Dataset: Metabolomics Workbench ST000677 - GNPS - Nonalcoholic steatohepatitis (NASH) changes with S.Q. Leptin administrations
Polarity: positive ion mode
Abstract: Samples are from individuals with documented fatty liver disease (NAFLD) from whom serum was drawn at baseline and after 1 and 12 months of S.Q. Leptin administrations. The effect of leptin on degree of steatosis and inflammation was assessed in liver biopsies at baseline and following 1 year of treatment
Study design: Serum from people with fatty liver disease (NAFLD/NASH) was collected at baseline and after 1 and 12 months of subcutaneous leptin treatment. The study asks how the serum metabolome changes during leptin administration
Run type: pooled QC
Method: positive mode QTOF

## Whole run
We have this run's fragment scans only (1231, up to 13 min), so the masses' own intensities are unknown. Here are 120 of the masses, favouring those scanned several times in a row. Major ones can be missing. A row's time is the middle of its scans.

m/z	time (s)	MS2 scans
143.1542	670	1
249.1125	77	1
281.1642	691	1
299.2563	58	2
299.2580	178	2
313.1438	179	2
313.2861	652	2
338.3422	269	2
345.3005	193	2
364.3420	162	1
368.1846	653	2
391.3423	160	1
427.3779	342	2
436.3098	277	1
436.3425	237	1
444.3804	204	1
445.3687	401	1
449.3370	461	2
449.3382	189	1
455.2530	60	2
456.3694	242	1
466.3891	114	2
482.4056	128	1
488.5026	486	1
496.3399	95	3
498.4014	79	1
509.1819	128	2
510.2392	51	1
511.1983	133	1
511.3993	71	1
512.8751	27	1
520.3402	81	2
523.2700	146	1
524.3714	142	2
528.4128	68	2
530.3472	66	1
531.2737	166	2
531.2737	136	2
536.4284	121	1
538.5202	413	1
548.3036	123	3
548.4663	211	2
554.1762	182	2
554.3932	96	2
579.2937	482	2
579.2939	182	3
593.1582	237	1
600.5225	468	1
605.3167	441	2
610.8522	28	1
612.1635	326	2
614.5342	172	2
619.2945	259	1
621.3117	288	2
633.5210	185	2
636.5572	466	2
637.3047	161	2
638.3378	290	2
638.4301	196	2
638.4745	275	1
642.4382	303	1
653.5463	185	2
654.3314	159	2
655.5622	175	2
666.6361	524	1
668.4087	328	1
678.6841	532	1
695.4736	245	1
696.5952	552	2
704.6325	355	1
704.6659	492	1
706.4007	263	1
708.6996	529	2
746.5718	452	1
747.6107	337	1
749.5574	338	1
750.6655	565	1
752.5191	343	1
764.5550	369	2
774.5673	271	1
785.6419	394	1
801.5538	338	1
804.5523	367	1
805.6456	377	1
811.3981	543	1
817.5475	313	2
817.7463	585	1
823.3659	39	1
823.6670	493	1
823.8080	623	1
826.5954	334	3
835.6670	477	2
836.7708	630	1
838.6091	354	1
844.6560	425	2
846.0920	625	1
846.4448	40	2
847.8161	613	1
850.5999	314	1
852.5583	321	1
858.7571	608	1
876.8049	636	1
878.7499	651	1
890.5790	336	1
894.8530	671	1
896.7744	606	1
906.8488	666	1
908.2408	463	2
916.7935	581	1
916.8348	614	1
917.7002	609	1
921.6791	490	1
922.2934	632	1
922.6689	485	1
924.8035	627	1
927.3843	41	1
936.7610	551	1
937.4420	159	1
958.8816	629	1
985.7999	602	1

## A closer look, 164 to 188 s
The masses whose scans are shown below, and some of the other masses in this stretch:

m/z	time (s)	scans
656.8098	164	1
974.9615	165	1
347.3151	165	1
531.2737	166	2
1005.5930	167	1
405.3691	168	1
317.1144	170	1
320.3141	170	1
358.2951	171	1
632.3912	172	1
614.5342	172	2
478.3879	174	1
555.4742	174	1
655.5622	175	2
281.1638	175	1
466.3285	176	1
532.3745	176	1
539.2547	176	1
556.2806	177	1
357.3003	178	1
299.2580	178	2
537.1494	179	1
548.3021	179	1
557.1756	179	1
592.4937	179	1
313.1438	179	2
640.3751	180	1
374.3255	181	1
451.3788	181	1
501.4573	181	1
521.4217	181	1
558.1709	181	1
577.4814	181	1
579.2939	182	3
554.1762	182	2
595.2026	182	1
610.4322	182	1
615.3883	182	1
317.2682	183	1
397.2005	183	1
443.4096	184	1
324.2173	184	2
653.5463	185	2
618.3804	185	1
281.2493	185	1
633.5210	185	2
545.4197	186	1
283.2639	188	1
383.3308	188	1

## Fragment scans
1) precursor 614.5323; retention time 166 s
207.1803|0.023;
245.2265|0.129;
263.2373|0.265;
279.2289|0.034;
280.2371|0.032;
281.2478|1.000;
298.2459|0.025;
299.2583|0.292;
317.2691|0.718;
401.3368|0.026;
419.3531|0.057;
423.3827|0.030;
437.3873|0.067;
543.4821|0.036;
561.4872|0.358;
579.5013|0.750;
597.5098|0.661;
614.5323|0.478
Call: C36H72NO6+; most likely C36H68O6 as [M+NH4]+. No structure assigned. (p = 0.89).
Peak formulas, by exact mass: 245.2265 = C18H29+ | 263.2373 = C18H31O+ | 281.2478 = C18H33O2+ | 299.2583 = C18H35O3+ | 317.2691 = C18H37O4+ | 561.4872 = C36H65O4+ (2 H2O + NH3 lost) | 579.5013 = C36H67O5+ (H2O + NH3 lost) | 597.5098 = C36H69O6+ (NH3 lost) | 614.5323 = C36H72NO6+ (precursor)

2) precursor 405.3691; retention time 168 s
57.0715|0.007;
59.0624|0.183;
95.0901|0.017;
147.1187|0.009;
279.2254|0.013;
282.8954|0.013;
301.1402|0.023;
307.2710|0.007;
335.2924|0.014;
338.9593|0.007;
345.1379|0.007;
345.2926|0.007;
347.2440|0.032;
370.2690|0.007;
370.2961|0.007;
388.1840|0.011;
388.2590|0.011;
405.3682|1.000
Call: Best ion formula, uncertain: C22H49N2O4+. This ion alone may not settle the call.

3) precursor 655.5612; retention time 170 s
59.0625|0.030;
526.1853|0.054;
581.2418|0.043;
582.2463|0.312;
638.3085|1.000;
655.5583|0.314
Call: Best ion formula, uncertain: C38H75N2O6+. This ion alone may not settle the call. Some main peaks are unassigned, so the spectrum may be mixed.

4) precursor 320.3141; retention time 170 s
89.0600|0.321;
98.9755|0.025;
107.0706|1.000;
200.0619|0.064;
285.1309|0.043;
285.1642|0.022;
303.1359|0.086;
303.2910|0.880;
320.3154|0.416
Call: [M+NH4]+ of C18H38O3; a weak lead is 2-(2-tetradecoxyethoxy)ethanol, CCCCCCCCCCCCCCOCCOCCO or something close to it. (p = 0.62).
Peak formulas, by exact mass: 107.0706 = C4H11O3+ | 303.2910 = C18H39O3+ (NH3 lost) | 320.3154 = C18H42NO3+ (precursor)

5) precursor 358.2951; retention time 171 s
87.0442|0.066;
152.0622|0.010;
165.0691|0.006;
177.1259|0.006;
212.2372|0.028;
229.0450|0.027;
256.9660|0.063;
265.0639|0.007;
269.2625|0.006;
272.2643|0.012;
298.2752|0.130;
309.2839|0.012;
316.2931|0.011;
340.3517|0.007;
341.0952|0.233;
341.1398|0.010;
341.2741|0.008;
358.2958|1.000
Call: Best ion formula, uncertain: C20H40NO4+.

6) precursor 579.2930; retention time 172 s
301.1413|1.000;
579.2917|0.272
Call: Best ion formula, uncertain: C32H44NaO8+. (p = 0.90)

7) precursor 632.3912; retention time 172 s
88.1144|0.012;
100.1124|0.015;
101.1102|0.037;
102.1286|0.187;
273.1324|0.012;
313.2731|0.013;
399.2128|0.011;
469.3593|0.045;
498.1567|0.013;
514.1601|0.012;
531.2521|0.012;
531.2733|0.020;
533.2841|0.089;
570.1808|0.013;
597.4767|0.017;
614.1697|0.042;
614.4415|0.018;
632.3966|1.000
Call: Fragments with one fitting formula: 102.1286 C6H16N+, 100.1124 C6H14N+.

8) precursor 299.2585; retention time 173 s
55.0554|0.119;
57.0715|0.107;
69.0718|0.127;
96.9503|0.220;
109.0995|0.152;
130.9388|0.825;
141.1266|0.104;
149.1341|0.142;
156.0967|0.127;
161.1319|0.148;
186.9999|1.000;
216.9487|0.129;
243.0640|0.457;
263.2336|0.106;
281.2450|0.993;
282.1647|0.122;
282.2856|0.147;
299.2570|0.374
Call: Best ion formula, uncertain: C18H35O3+. This scan alone may not settle the call. Some main peaks are unassigned, so the spectrum may be mixed.

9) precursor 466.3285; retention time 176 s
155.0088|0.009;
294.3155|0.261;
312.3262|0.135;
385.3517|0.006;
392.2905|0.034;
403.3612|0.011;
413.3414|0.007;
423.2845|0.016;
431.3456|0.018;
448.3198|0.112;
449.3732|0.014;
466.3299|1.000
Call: C23H49NO6P+; most likely C23H48NO6P as [M+H]+. No structure assigned. (p = 0.98). Class: Glycerophospholipids.
Peak formulas, by exact mass: 294.3155 = C20H40N+ | 312.3262 = C20H42NO+ | 392.2905 = C20H43NO4P+ (C3H6O2 lost) | 423.2845 = C21H44O6P+ (C2H5N lost) | 448.3198 = C23H47NO5P+ (H2O lost) | 466.3299 = C23H49NO6P+ (precursor)

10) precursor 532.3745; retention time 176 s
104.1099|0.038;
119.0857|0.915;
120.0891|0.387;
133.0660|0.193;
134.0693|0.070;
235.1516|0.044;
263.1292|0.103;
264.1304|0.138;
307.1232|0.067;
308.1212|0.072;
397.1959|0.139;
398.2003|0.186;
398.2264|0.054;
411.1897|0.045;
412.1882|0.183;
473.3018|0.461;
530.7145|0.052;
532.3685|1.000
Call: Mass differences fit C3H9N to 473.3018. Fragments with one fitting formula: 119.0857 C9H11+.

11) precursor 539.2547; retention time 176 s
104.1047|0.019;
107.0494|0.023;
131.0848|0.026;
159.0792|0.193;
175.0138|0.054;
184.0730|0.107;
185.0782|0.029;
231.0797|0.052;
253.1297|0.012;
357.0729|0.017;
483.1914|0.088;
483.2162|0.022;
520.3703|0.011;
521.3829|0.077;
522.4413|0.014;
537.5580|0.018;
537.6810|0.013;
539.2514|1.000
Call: Mass differences fit C4H8 to 483.1914. Fragments with one fitting formula: 131.0848 C10H11+.

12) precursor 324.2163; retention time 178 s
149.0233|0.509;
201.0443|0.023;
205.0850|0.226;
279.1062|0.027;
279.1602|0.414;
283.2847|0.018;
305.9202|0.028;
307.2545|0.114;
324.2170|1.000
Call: The ion is C18H30NO4+. This scan alone may not settle the call. (p = 0.92).
Peak formulas, by exact mass: 149.0233 = C8H5O3+ | 279.1602 = C16H23O4+ (C2H7N lost) | 324.2170 = C18H30NO4+ (precursor)

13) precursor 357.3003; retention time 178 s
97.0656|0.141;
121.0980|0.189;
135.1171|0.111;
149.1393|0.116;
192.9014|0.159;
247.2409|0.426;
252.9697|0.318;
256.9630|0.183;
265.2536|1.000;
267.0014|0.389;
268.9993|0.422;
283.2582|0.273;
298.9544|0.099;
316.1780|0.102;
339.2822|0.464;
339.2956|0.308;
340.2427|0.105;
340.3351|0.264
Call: C21H41O4+; most likely C21H40O4 as [M+H]+. No structure assigned.

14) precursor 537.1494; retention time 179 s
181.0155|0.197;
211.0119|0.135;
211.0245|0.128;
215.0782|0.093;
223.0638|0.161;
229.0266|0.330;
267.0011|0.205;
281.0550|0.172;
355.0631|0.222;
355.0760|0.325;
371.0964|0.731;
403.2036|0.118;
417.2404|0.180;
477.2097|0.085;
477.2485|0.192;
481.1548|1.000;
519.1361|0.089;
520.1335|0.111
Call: Likely siloxane background ion. This scan alone may not settle the call. (p = 0.90)

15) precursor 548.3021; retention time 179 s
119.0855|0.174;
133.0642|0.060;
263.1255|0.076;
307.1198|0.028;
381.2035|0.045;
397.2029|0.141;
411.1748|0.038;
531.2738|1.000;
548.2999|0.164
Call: Best ion formula, uncertain: C33H42NO6+. (p = 0.90).
Peak formulas, by exact mass: 119.0855 = C9H11+ | 133.0642 = C9H9O+ | 381.2035 = C24H29O4+ | 531.2738 = C33H39O6+ (NH3 lost) | 548.2999 = C33H42NO6+ (precursor)

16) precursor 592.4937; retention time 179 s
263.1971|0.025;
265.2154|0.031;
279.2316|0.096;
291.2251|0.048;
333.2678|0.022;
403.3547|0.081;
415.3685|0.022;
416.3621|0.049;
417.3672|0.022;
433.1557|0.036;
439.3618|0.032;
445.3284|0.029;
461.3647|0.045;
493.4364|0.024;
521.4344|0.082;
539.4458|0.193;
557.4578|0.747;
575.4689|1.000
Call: C36H66NO5+; most likely C36H62O5 as [M+NH4]+. No structure assigned. (p = 0.91).
Peak formulas, by exact mass: 279.2316 = C18H31O2+ | 403.3547 = C27H47O2+ | 461.3647 = C29H49O4+ | 521.4344 = C36H57O2+ | 539.4458 = C36H59O3+ (2 H2O + NH3 lost) | 557.4578 = C36H61O4+ (H2O + NH3 lost) | 575.4689 = C36H63O5+ (NH3 lost)

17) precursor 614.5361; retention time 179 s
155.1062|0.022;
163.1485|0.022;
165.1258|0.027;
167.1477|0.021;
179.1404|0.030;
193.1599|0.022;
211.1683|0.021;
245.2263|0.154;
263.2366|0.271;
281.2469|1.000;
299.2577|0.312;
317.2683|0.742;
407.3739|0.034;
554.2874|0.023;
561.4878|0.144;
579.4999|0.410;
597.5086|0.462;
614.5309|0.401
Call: C36H72NO6+; most likely C36H68O6 as [M+NH4]+. No structure assigned. (p = 0.90).
Peak formulas, by exact mass: 245.2263 = C18H29+ | 263.2366 = C18H31O+ | 281.2469 = C18H33O2+ | 299.2577 = C18H35O3+ | 317.2683 = C18H37O4+ | 561.4878 = C36H65O4+ (2 H2O + NH3 lost) | 579.4999 = C36H67O5+ (H2O + NH3 lost) | 597.5086 = C36H69O6+ (NH3 lost) | 614.5309 = C36H72NO6+ (precursor)

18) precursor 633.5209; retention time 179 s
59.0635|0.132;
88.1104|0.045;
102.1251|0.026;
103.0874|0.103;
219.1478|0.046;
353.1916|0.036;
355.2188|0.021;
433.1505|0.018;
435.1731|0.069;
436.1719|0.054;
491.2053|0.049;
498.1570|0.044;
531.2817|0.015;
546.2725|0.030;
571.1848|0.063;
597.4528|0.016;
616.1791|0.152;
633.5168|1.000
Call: The ion is C38H69N2O5+. This ion alone may not settle the call.

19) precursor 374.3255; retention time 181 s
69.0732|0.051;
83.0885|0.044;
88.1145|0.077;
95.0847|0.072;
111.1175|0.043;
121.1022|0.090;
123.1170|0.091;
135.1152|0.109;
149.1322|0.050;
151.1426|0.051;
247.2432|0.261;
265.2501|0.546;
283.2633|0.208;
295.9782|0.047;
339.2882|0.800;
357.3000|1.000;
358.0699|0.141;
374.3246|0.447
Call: Comes out with scan 13, and the two masses fit one molecule, C21H40O4, as [M+H]+ there and [M+NH4]+ here. Probably MG 18:1, C21H40O4, as [M+NH4]+. (p = 0.90).
Peak formulas, by exact mass: 95.0847 = C7H11+ | 111.1175 = C8H15+ | 121.1022 = C9H13+ | 123.1170 = C9H15+ | 149.1322 = C11H17+ | 247.2432 = C18H31+ | 283.2633 = C18H35O2+ (C3H9NO2 lost) | 339.2882 = C21H39O3+ (H2O + NH3 lost) | 357.3000 = C21H41O4+ (NH3 lost) | 374.3246 = C21H44NO4+ (precursor)

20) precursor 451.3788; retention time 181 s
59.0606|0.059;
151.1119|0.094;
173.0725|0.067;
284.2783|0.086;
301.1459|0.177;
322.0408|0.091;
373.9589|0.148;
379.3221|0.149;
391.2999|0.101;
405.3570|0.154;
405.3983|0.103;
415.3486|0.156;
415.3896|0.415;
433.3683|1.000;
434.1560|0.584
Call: Best ion formula, uncertain: C28H51O4+.

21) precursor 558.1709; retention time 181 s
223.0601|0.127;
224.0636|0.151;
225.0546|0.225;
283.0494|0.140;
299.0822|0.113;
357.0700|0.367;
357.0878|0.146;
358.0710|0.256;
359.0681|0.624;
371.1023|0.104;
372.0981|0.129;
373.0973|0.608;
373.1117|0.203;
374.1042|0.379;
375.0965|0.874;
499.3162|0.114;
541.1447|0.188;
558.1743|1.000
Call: Formula candidates: C30H28N3O6S+ 0.15. Mass differences fit NH3 to 541.1447.

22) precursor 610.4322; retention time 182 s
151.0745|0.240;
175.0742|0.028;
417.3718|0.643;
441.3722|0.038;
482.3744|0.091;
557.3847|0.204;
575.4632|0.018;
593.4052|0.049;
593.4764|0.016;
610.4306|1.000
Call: C34H60NO8+; most likely C34H56O8 as [M+NH4]+. No structure assigned. (p = 1.00).
Peak formulas, by exact mass: 151.0745 = C9H11O2+ | 175.0742 = C11H11O2+ | 417.3718 = C28H49O2+ | 441.3722 = C30H49O2+ | 482.3744 = C32H50O3+• | 557.3847 = C34H53O6+ (2 H2O + NH3 lost) | 593.4052 = C34H57O8+ (NH3 lost) | 610.4306 = C34H60NO8+ (precursor)
Structure candidates for C34H56O8 [M+NH4]+, most likely first: Cc1c(OC2OC(C(=O)O)C(O)C(O)C2O)cc2c(c1C)OC(C)(CCCC(C)CCCC(C)CCCC(C)C)CC2 (in silico), p=0.19 | other, p=0.81

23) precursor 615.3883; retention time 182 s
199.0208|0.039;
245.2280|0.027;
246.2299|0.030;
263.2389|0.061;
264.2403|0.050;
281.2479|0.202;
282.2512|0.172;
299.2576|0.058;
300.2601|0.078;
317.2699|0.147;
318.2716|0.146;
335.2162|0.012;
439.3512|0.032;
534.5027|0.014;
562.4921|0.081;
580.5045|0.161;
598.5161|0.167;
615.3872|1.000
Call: Appears at about the same time as scan 22, and together they fit one molecule, C34H56O8, as [M+NH4]+ there and [M+Na]+ here. So this ion is probably C34H56NaO8+.

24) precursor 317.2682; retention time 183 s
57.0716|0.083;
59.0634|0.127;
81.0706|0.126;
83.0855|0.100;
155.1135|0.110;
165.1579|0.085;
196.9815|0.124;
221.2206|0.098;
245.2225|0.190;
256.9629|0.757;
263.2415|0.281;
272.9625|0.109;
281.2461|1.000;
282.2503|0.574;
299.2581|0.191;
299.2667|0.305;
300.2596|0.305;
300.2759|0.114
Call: The ion is C18H37O4+. This scan alone may not settle the call.

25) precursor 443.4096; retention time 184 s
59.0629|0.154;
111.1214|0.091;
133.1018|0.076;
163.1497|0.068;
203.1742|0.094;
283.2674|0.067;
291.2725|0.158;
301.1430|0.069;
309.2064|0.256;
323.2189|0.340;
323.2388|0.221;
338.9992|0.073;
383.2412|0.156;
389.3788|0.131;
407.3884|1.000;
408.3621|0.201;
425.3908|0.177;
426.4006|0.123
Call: Best ion formula, uncertain: C27H55O4+.

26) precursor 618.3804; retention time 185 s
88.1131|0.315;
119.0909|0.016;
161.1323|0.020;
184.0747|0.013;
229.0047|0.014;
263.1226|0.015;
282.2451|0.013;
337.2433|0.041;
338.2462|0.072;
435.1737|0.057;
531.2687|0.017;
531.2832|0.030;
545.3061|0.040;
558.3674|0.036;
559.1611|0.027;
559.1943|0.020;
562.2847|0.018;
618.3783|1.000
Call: Fragments with one fitting formula: 161.1323 C12H17+, 88.1131 C5H14N+.

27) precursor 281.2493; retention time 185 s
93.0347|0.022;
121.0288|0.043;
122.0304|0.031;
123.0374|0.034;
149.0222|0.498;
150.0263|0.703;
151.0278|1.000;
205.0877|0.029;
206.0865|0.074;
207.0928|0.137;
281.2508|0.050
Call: Best ion formula, uncertain: C18H33O2+. This ion alone may not settle the call. Some main peaks are unassigned, so the spectrum may be mixed.

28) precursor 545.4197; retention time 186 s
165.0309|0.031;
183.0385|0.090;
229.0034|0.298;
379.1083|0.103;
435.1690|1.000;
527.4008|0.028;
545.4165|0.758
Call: Best ion formula, uncertain: C32H58NaO5+. This ion alone may not settle the call. Some main peaks are unassigned, so the spectrum may be mixed.

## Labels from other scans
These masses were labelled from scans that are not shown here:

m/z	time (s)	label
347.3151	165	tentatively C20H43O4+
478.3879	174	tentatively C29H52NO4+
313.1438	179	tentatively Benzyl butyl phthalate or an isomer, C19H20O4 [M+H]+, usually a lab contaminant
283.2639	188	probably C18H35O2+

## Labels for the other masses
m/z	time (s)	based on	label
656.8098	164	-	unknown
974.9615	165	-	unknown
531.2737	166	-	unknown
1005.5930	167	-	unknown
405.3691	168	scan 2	tentatively C22H49N2O4+
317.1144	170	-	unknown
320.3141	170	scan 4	tentatively 2-(2-tetradecoxyethoxy)ethanol or an isomer, C18H38O3 [M+NH4]+, usually a lab contaminant
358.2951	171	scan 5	tentatively C20H40NO4+
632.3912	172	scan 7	unknown
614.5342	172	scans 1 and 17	probably C36H68O6 [M+NH4]+
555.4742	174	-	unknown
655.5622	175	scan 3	tentatively C38H75N2O6+ (the spectrum may be mixed)
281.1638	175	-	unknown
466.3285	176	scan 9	probably C23H48NO6P [M+H]+
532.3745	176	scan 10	unknown
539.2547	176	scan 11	unknown
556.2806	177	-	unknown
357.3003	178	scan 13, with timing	probably [M+H]+ of the molecule that gives 374.3255 (likely MG 18:1)
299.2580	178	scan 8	tentatively C18H35O3+ (the spectrum may be mixed)
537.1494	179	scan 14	probably a siloxane background ion
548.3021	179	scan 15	tentatively C33H42NO6+
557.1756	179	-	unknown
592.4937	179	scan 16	probably C36H62O5 [M+NH4]+
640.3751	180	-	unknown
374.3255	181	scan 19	likely MG 18:1, C21H40O4 [M+NH4]+
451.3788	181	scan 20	tentatively C28H51O4+
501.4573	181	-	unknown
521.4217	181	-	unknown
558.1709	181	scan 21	unknown
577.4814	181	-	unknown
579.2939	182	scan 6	tentatively C32H44NaO8+
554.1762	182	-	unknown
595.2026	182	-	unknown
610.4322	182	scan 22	probably C34H56O8 [M+NH4]+
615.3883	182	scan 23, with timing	probably [M+Na]+ of the molecule that gives 610.4322 (C34H56O8)
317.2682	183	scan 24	probably C18H37O4+
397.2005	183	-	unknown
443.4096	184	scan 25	tentatively C27H55O4+
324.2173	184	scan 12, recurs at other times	probably C18H30NO4+ (perhaps background, or a peak's tail)
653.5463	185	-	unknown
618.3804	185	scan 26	unknown
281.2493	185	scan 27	tentatively C18H33O2+ (the spectrum may be mixed)
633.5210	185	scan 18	probably C38H69N2O5+
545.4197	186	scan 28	tentatively C32H58NaO5+ (the spectrum may be mixed)
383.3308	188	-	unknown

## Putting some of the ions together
- At 181 s, 2 masses probably come from one molecule, likely MG 18:1 (C21H40O4): 374.3255 [M+NH4]+ and 357.3003 [M+H]+.
- At 182 s, 2 masses probably come from one molecule, C34H56O8: 610.4322 [M+NH4]+ and 615.3883 [M+Na]+.